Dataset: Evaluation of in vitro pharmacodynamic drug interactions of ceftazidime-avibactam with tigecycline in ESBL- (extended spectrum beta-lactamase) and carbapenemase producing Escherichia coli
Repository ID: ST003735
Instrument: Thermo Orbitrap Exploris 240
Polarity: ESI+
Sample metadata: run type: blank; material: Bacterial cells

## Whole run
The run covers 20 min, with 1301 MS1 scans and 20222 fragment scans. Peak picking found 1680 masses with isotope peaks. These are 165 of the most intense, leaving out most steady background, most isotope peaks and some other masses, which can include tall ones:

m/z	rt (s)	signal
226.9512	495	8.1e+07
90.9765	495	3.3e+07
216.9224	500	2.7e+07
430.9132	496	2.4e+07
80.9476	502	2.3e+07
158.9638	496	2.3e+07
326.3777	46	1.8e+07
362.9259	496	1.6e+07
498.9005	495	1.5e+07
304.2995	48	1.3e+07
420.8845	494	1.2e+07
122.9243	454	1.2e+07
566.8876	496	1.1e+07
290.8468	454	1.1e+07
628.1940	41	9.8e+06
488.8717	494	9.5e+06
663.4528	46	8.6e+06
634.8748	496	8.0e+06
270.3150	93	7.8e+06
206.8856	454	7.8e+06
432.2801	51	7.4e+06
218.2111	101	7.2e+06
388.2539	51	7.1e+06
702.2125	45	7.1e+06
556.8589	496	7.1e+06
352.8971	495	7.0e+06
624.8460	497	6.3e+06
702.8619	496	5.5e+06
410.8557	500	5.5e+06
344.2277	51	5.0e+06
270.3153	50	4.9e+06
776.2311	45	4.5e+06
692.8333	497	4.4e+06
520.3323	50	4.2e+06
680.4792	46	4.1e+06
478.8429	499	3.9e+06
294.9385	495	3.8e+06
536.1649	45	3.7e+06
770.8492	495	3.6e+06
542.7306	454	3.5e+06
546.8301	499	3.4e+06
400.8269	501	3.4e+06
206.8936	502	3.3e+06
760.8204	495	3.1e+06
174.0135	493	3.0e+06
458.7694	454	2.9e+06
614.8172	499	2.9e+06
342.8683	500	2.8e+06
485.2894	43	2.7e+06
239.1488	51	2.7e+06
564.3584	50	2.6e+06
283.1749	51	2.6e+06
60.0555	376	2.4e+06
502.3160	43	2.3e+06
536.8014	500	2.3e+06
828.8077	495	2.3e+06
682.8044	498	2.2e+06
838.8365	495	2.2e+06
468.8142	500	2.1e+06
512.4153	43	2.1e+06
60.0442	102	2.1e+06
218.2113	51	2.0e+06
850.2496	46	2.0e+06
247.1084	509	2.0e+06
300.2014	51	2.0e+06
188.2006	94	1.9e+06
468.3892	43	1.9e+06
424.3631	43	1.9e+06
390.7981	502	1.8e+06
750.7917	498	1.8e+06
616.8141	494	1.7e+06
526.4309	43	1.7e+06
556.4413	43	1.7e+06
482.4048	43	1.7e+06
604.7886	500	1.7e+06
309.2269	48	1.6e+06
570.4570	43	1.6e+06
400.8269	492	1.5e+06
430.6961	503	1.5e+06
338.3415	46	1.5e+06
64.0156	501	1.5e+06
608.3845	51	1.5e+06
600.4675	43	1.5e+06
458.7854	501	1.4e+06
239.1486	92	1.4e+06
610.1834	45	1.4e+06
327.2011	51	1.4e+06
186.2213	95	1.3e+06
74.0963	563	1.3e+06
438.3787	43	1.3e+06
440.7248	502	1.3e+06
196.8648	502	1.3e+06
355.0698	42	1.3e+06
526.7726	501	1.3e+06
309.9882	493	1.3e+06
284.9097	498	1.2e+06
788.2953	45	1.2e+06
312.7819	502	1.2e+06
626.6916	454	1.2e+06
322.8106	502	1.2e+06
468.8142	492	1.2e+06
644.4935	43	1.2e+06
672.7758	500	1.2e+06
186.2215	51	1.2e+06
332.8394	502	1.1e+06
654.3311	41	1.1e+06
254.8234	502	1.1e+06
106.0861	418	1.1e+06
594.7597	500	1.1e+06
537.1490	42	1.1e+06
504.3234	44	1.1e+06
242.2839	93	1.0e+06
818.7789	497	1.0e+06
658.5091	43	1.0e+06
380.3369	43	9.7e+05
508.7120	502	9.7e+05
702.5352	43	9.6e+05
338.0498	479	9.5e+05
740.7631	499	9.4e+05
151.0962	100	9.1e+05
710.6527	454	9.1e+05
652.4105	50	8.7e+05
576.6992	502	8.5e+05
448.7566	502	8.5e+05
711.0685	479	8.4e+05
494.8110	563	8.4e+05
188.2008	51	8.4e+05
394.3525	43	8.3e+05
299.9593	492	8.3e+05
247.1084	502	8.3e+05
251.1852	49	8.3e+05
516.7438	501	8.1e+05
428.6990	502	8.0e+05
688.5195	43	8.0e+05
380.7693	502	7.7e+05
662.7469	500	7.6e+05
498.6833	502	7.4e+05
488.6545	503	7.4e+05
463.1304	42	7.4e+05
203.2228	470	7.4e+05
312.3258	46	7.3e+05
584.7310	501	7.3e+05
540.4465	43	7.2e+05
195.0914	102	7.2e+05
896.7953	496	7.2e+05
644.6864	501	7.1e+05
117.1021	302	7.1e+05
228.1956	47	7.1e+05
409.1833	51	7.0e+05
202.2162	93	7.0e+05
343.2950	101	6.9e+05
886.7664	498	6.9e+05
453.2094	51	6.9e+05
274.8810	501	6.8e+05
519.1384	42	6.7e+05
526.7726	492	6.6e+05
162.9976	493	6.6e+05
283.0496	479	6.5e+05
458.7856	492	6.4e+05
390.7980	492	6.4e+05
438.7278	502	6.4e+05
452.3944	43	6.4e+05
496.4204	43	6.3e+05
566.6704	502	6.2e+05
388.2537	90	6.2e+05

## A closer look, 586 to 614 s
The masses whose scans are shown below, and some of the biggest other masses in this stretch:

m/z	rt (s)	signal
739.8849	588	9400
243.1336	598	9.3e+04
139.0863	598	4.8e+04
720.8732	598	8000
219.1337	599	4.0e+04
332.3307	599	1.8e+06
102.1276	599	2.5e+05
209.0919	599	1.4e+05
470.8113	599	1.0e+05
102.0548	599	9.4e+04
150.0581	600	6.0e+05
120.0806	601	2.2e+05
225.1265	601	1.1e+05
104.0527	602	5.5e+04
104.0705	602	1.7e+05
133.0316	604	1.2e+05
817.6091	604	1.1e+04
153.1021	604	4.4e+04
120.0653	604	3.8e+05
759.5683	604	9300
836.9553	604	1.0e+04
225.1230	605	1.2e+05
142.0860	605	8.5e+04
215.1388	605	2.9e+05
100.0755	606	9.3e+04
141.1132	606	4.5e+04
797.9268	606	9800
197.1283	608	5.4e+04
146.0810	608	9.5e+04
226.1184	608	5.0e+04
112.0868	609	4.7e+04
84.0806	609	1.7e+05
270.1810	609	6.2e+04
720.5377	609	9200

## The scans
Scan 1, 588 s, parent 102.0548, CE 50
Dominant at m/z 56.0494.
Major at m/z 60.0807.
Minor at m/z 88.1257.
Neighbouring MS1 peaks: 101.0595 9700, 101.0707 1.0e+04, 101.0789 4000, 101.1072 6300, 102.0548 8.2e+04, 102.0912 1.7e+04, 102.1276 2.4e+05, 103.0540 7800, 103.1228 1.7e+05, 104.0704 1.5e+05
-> The ion is C4H8NO2+. Estimated probability 0.99. Class: Carboxylic acids and derivatives. Possibly formed in the source.
Peak formulas, by exact mass: 56.0494: C3H6N+

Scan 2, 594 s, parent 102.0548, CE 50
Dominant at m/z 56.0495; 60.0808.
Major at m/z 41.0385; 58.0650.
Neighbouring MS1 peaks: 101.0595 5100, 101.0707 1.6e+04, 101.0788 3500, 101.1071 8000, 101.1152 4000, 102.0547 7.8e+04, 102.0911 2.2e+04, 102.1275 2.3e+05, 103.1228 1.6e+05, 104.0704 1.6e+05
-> The ion is C4H8NO2+. Possibly formed in the source. Estimated probability 1.00.
Peak formulas, by exact mass: 58.0650: C3H8N+; 56.0495: C3H6N+; 41.0385: C3H5+

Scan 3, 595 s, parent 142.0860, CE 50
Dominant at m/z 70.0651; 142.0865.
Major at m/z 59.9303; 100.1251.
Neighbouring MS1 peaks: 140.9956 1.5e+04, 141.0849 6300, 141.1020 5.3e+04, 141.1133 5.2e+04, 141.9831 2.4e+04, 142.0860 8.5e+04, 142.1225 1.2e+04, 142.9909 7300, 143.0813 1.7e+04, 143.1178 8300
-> The ion is C7H12NO2+. Estimated probability 0.97.
Peak formulas, by exact mass: 142.0865: precursor; 70.0651: C4H8N+

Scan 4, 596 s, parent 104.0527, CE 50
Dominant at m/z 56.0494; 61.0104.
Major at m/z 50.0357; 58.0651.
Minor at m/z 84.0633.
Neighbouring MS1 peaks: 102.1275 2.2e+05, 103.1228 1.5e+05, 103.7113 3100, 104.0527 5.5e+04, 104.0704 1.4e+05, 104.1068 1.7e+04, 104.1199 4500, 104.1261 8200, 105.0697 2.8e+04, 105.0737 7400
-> The ion is C4H10NS+. Possibly formed in the source. Estimated probability 1.00.
Peak formulas, by exact mass: 61.0104: C2H5S+; 58.0651: C3H8N+; 56.0494: C3H6N+

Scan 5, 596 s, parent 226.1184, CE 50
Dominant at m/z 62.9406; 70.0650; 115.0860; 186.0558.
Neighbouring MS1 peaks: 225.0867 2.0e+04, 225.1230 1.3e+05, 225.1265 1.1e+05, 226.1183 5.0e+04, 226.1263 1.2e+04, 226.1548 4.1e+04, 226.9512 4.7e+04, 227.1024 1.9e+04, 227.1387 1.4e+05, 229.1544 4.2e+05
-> The ion is C10H16N3O3+. Another ion of the same compound would help confirm this. Estimated probability 0.98.
Peak formulas, by exact mass: 115.0860: C5H11N2O+; 70.0650: C4H8N+

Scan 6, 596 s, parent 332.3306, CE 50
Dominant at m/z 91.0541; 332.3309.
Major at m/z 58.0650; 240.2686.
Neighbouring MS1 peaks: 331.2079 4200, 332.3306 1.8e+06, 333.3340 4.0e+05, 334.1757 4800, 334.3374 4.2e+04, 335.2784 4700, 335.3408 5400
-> The ion is C23H42N+. Estimated probability 1.00. Class: Benzene and substituted derivatives.
Peak formulas, by exact mass: 332.3309: precursor; 240.2686: C16H34N+; 91.0541: C7H7+; 58.0650: C3H8N+

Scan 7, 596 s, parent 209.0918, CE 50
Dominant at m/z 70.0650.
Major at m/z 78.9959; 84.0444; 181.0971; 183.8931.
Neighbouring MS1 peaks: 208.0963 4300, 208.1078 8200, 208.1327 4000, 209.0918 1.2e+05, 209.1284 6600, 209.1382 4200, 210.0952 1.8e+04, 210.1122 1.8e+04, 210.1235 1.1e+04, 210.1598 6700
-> The ion is C10H13N2O3+. Estimated probability 0.98. Class: Carboxylic acids and derivatives.
Peak formulas, by exact mass: 181.0971: C9H13N2O2+; 84.0444: C4H6NO+; 70.0650: C4H8N+

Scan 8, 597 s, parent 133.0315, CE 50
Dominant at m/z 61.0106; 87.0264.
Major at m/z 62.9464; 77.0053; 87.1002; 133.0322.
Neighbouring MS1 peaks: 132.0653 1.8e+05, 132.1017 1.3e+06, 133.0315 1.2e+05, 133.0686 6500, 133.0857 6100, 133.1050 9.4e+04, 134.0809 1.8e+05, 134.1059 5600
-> The ion is C5H9O2S+. Estimated probability 0.99.
Peak formulas, by exact mass: 133.0322: precursor; 87.0264: C4H7S+; 77.0053: C2H5OS+; 61.0106: C2H5S+

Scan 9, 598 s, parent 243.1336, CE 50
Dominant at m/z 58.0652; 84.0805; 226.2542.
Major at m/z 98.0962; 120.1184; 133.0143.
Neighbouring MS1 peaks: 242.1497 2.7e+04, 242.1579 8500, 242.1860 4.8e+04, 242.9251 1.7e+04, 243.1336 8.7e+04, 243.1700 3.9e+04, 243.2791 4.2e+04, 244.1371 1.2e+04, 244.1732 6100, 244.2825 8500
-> Best ion formula, uncertain: C11H19N2O4+. Estimated probability 0.84. The spectrum may be mixed.
Peak formulas, by exact mass: 98.0962: C6H12N+; 84.0805: C5H10N+; 58.0652: C3H8N+

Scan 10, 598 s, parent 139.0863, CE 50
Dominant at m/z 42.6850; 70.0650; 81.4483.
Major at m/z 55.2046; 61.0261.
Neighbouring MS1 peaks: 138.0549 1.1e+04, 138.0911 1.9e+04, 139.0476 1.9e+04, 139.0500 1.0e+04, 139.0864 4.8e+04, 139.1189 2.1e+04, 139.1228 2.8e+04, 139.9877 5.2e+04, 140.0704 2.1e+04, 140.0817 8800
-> Best ion formula, uncertain: C7H11N2O+. Another ion of the same compound would help confirm this. The spectrum may be mixed.

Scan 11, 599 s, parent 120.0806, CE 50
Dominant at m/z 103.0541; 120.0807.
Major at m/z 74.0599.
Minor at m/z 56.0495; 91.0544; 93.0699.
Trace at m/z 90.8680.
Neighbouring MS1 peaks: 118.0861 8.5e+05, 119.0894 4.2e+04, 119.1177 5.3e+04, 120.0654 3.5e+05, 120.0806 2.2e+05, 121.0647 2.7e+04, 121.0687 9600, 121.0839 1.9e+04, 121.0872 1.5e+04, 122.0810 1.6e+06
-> The ion is C8H10N+. Possibly formed in the source. Estimated probability 1.00.
Peak formulas, by exact mass: 120.0807: precursor; 103.0541: C8H7+; 93.0699: C7H9+; 91.0544: C7H7+; 56.0495: C3H6N+

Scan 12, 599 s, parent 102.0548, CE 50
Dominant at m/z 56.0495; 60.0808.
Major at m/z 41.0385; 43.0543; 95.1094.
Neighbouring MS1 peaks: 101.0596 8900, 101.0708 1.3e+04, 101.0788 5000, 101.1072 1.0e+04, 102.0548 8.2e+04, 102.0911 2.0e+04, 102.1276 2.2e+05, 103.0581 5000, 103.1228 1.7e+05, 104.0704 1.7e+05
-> The ion is C4H8NO2+. Possibly formed in the source. Estimated probability 0.99.
Peak formulas, by exact mass: 56.0495: C3H6N+; 43.0543: C3H7+; 41.0385: C3H5+

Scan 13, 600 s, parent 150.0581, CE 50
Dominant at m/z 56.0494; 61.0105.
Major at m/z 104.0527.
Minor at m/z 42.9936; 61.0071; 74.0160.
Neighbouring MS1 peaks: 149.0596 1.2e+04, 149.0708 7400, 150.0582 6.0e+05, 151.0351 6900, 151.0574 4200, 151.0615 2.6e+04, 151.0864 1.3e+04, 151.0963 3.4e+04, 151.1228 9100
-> The ion is C5H12NO2S+. Estimated probability 1.00.
Peak formulas, by exact mass: 104.0527: C4H10NS+; 61.0105: C2H5S+; 56.0494: C3H6N+

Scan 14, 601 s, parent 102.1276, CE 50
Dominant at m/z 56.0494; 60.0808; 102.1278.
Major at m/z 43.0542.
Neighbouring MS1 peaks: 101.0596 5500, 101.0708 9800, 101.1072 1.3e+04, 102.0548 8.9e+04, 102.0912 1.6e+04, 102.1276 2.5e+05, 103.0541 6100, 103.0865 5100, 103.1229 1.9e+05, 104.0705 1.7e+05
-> The ion is C6H16N+.

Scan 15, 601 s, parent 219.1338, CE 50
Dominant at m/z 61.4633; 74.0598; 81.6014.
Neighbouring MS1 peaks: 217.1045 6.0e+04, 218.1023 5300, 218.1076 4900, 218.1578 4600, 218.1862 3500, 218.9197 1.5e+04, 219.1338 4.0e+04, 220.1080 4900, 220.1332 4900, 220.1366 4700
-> The ion is C9H19N2O4+. A better scan would help confirm this. Much of the strong signal is not assigned to this ion.

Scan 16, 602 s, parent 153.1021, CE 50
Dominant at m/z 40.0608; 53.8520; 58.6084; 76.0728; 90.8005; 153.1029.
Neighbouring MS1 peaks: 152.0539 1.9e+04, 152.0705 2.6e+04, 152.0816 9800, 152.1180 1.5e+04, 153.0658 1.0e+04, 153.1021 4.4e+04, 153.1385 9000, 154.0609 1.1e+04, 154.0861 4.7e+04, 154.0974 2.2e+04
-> Best ion formula, uncertain: C8H13N2O+. Possibly formed in the source. Much of the strong signal is not assigned to this ion.

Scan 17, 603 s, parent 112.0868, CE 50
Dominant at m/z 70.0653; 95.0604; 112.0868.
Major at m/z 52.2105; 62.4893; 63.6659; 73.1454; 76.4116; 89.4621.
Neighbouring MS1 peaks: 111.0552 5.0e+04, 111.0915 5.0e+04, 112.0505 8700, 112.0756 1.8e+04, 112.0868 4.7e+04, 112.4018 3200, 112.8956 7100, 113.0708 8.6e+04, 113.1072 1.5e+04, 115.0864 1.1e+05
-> Likely formula C5H9N3 ([M+H]+, ion C5H10N3+). Much of the strong signal is not assigned to this ion.

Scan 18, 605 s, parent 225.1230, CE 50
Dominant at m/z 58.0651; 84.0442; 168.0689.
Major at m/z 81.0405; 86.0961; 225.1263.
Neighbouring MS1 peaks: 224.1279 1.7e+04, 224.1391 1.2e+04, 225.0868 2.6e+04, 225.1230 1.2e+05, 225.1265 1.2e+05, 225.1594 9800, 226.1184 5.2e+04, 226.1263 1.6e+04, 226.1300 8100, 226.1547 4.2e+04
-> The ion is C11H17N2O3+. A better scan would help confirm this. Estimated probability 0.97. The spectrum may be mixed.
Peak formulas, by exact mass: 86.0961: C5H12N+; 84.0442: C4H6NO+; 58.0651: C3H8N+

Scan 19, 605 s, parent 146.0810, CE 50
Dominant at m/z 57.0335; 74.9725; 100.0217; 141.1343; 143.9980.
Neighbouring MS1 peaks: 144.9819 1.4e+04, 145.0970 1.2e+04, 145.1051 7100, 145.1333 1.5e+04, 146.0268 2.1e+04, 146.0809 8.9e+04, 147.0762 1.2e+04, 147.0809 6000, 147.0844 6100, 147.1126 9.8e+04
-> The ion is C6H12NO3+. Much of the strong signal is not assigned to this ion.

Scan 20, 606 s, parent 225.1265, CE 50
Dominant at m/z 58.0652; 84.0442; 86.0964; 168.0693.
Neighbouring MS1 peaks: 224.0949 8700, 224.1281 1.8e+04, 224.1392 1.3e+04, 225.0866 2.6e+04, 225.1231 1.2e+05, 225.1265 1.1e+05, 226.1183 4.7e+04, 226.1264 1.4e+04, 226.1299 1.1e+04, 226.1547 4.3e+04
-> Best ion formula, uncertain: C8H21N2O3S+. Estimated probability 0.60. The spectrum may be mixed.
Peak formulas, by exact mass: 168.0693: C5H14NO3S+; 86.0964: C5H12N+; 84.0442: C4H6NO+; 58.0652: C3H8N+
Possible structures for C8H21N2O3S [M]+ (probability): 3-aminopropyl-dimethyl-(3-sulfopropyl)azanium, C[N+](C)(CCCN)CCCS(=O)(=O)O: 0.24; none of these: 0.76

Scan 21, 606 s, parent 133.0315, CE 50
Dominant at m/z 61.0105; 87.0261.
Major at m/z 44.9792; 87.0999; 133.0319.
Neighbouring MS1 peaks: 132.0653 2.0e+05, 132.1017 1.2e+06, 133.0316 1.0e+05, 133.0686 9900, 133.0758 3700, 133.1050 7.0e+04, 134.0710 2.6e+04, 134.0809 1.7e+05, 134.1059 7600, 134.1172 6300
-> Likely formula C5H8O2S ([M+H]+, ion C5H9O2S+). Estimated probability 0.71.
Peak formulas, by exact mass: 133.0319: precursor; 87.0261: C4H7S+; 61.0105: C2H5S+; 44.9792: CHS+
Possible structures for C5H8O2S [M+H]+ (probability): 3-methylsulfanyloxolan-2-one, CSC1CCOC1=O: 0.19; none of these: 0.81

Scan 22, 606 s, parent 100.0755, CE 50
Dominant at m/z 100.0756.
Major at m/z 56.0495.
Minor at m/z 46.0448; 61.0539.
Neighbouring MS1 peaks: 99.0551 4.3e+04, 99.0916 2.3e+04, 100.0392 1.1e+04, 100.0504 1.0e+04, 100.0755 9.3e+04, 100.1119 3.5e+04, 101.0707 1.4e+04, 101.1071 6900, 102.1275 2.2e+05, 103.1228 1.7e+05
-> The ion is C5H10NO+.

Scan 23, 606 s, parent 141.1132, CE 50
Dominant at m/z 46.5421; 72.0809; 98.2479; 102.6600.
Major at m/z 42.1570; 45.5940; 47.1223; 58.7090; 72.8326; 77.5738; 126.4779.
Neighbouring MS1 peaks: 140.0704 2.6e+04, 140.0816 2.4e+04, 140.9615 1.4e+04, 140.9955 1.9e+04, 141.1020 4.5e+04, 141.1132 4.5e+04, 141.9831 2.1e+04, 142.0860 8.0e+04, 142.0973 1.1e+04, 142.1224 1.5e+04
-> The ion is C6H13N4+. A better scan would help confirm this. Much of the strong signal is not assigned to this ion. The spectrum may be mixed.

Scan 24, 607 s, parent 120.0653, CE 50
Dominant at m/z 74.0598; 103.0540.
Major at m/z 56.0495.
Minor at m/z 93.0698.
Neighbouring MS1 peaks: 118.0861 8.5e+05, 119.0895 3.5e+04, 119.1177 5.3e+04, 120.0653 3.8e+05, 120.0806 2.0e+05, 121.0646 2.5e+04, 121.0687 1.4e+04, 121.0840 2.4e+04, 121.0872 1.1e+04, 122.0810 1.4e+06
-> The ion is C4H10NO3+.

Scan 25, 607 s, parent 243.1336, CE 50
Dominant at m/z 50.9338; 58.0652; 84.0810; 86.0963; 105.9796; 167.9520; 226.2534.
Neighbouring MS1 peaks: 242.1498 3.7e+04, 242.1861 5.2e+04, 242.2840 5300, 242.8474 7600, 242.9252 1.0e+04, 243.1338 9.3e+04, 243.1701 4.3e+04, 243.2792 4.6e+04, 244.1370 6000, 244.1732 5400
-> The ion is C11H19N2O4+. A better scan would help confirm this. Much of the strong signal is not assigned to this ion. The spectrum may be mixed.

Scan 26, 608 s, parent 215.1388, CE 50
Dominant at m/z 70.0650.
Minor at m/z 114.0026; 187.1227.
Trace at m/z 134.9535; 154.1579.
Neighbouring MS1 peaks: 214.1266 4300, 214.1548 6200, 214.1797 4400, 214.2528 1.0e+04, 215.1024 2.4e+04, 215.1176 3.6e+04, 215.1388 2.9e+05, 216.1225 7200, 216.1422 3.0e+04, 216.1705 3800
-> Best ion formula, uncertain: C10H19N2O3+. Estimated probability 0.86. Class: Carboxylic acids and derivatives.
Peak formulas, by exact mass: 70.0650: C4H8N+

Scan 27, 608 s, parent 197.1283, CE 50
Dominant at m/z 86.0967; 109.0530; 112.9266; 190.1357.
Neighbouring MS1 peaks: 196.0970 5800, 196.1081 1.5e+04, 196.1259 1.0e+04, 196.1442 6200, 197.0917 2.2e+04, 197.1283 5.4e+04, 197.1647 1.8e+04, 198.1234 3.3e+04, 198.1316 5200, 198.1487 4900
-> The ion is C10H17N2O2+. A better scan would help confirm this. Much of the strong signal is not assigned to this ion.

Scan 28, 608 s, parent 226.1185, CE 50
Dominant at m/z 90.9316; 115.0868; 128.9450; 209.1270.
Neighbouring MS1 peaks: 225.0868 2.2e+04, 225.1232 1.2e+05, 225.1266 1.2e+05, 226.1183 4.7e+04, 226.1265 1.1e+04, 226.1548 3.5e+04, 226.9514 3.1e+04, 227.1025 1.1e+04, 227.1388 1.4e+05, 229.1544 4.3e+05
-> The ion is C10H16N3O3+. Another ion of the same compound would help confirm this. Much of the strong signal is not assigned to this ion. The spectrum may be mixed.

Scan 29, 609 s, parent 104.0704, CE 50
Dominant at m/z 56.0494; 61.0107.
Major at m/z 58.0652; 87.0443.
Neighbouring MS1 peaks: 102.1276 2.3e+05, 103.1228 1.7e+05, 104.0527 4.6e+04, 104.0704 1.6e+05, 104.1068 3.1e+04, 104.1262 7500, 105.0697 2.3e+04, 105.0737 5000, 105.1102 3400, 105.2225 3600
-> Likely formula C4H9NO2 ([M+H]+, ion C4H10NO2+). Estimated probability 0.86.
Peak formulas, by exact mass: 87.0443: C4H7O2+; 58.0652: C3H8N+; 56.0494: C3H6N+
Possible structures for C4H9NO2 [M+H]+ (probability): (3-aminooxetan-3-yl)methanol, NC1(CO)COC1: 0.11; none of these: 0.89

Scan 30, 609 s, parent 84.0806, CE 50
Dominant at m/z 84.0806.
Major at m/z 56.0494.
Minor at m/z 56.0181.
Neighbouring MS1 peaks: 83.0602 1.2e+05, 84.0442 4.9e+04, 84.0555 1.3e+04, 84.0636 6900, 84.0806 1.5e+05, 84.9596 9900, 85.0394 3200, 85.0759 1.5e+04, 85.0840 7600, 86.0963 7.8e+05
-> Likely formula C5H9N ([M+H]+, ion C5H10N+). A better scan would help confirm this. Estimated probability 0.78.
Peak formulas, by exact mass: 84.0806: precursor; 56.0494: C3H6N+
Possible structures for C5H9N [M+H]+ (probability): Pentanenitrile, CCCCC#N: 0.34; 2-Methylbutyronitrile, CCC(C)C#N: 0.07; 2-ethyl-3-methyl-2H-azirine, CCC1N=C1C: 0.04; none of these: 0.55

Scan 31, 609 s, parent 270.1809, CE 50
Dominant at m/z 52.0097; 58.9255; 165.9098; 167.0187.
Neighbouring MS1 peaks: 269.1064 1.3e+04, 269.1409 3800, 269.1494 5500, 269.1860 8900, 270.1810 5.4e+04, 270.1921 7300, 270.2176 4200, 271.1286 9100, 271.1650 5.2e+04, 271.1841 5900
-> The ion is C13H24N3O3+. A better scan would help confirm this. Much of the strong signal is not assigned to this ion.

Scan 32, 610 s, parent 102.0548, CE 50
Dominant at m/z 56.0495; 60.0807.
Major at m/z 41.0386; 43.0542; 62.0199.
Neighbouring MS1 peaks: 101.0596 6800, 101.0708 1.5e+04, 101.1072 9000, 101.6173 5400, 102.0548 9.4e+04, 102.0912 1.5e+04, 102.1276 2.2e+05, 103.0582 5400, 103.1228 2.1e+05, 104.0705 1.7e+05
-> The ion is C4H8NO2+. Possibly formed in the source. Estimated probability 0.99.
Peak formulas, by exact mass: 56.0495: C3H6N+; 43.0542: C3H7+; 41.0386: C3H5+

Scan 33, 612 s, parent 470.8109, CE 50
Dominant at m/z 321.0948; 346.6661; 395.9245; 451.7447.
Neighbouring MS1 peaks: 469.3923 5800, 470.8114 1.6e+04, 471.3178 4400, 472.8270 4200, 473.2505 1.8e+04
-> Reads as inorganic or metal-containing ion. Estimated probability 0.65.

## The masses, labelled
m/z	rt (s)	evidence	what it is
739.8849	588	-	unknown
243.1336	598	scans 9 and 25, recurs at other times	tentatively C11H19N2O4+ (the spectrum may be mixed) (perhaps background, or a peak's tail)
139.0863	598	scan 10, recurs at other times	tentatively C7H11N2O+ (the spectrum may be mixed) (perhaps background, or a peak's tail)
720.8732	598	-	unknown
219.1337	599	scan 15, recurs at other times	probably C9H19N2O4+ (the spectrum may be mixed) (perhaps background, or a peak's tail)
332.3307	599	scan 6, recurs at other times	C23H42N+ (perhaps background, or a peak's tail)
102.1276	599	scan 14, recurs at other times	probably C6H16N+ (perhaps background, or a peak's tail)
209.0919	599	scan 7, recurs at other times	C10H13N2O3+ (perhaps background, or a peak's tail)
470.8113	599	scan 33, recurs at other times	probably an inorganic or metal-containing ion (perhaps background, or a peak's tail)
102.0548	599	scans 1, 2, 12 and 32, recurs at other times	C4H8NO2+ (perhaps background, or a peak's tail)
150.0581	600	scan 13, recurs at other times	C5H12NO2S+ (perhaps background, or a peak's tail)
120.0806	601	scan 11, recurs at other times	C8H10N+ (perhaps background, or a peak's tail)
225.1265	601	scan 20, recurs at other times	tentatively C8H21N2O3S+ (the spectrum may be mixed) (perhaps background, or a peak's tail)
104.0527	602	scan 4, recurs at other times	C4H10NS+ (perhaps background, or a peak's tail)
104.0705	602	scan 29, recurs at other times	probably C4H9NO2 [M+H]+ (perhaps background, or a peak's tail)
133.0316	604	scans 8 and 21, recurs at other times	probably C5H8O2S [M+H]+ (perhaps background, or a peak's tail)
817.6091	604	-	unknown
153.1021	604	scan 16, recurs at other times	tentatively C8H13N2O+ (the spectrum may be mixed) (perhaps background, or a peak's tail)
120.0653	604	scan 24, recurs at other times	probably C4H10NO3+ (perhaps background, or a peak's tail)
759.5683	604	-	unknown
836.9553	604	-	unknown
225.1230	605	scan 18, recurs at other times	probably C11H17N2O3+ (the spectrum may be mixed) (perhaps background, or a peak's tail)
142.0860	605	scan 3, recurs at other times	C7H12NO2+ (perhaps background, or a peak's tail)
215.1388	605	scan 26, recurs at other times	tentatively C10H19N2O3+ (perhaps background, or a peak's tail)
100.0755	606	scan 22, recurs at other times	probably C5H10NO+ (perhaps background, or a peak's tail)
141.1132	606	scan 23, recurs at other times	probably C6H13N4+ (the spectrum may be mixed) (perhaps background, or a peak's tail)
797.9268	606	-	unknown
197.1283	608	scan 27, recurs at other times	probably C10H17N2O2+ (the spectrum may be mixed) (perhaps background, or a peak's tail)
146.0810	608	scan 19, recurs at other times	probably C6H12NO3+ (the spectrum may be mixed) (perhaps background, or a peak's tail)
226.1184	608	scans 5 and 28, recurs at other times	probably C10H16N3O3+ (perhaps background, or a peak's tail)
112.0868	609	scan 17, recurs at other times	probably C5H9N3 [M+H]+ (the spectrum may be mixed) (perhaps background, or a peak's tail)
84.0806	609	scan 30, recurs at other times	probably C5H9N [M+H]+ (perhaps background, or a peak's tail)
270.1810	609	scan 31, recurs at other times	probably C13H24N3O3+ (the spectrum may be mixed) (perhaps background, or a peak's tail)
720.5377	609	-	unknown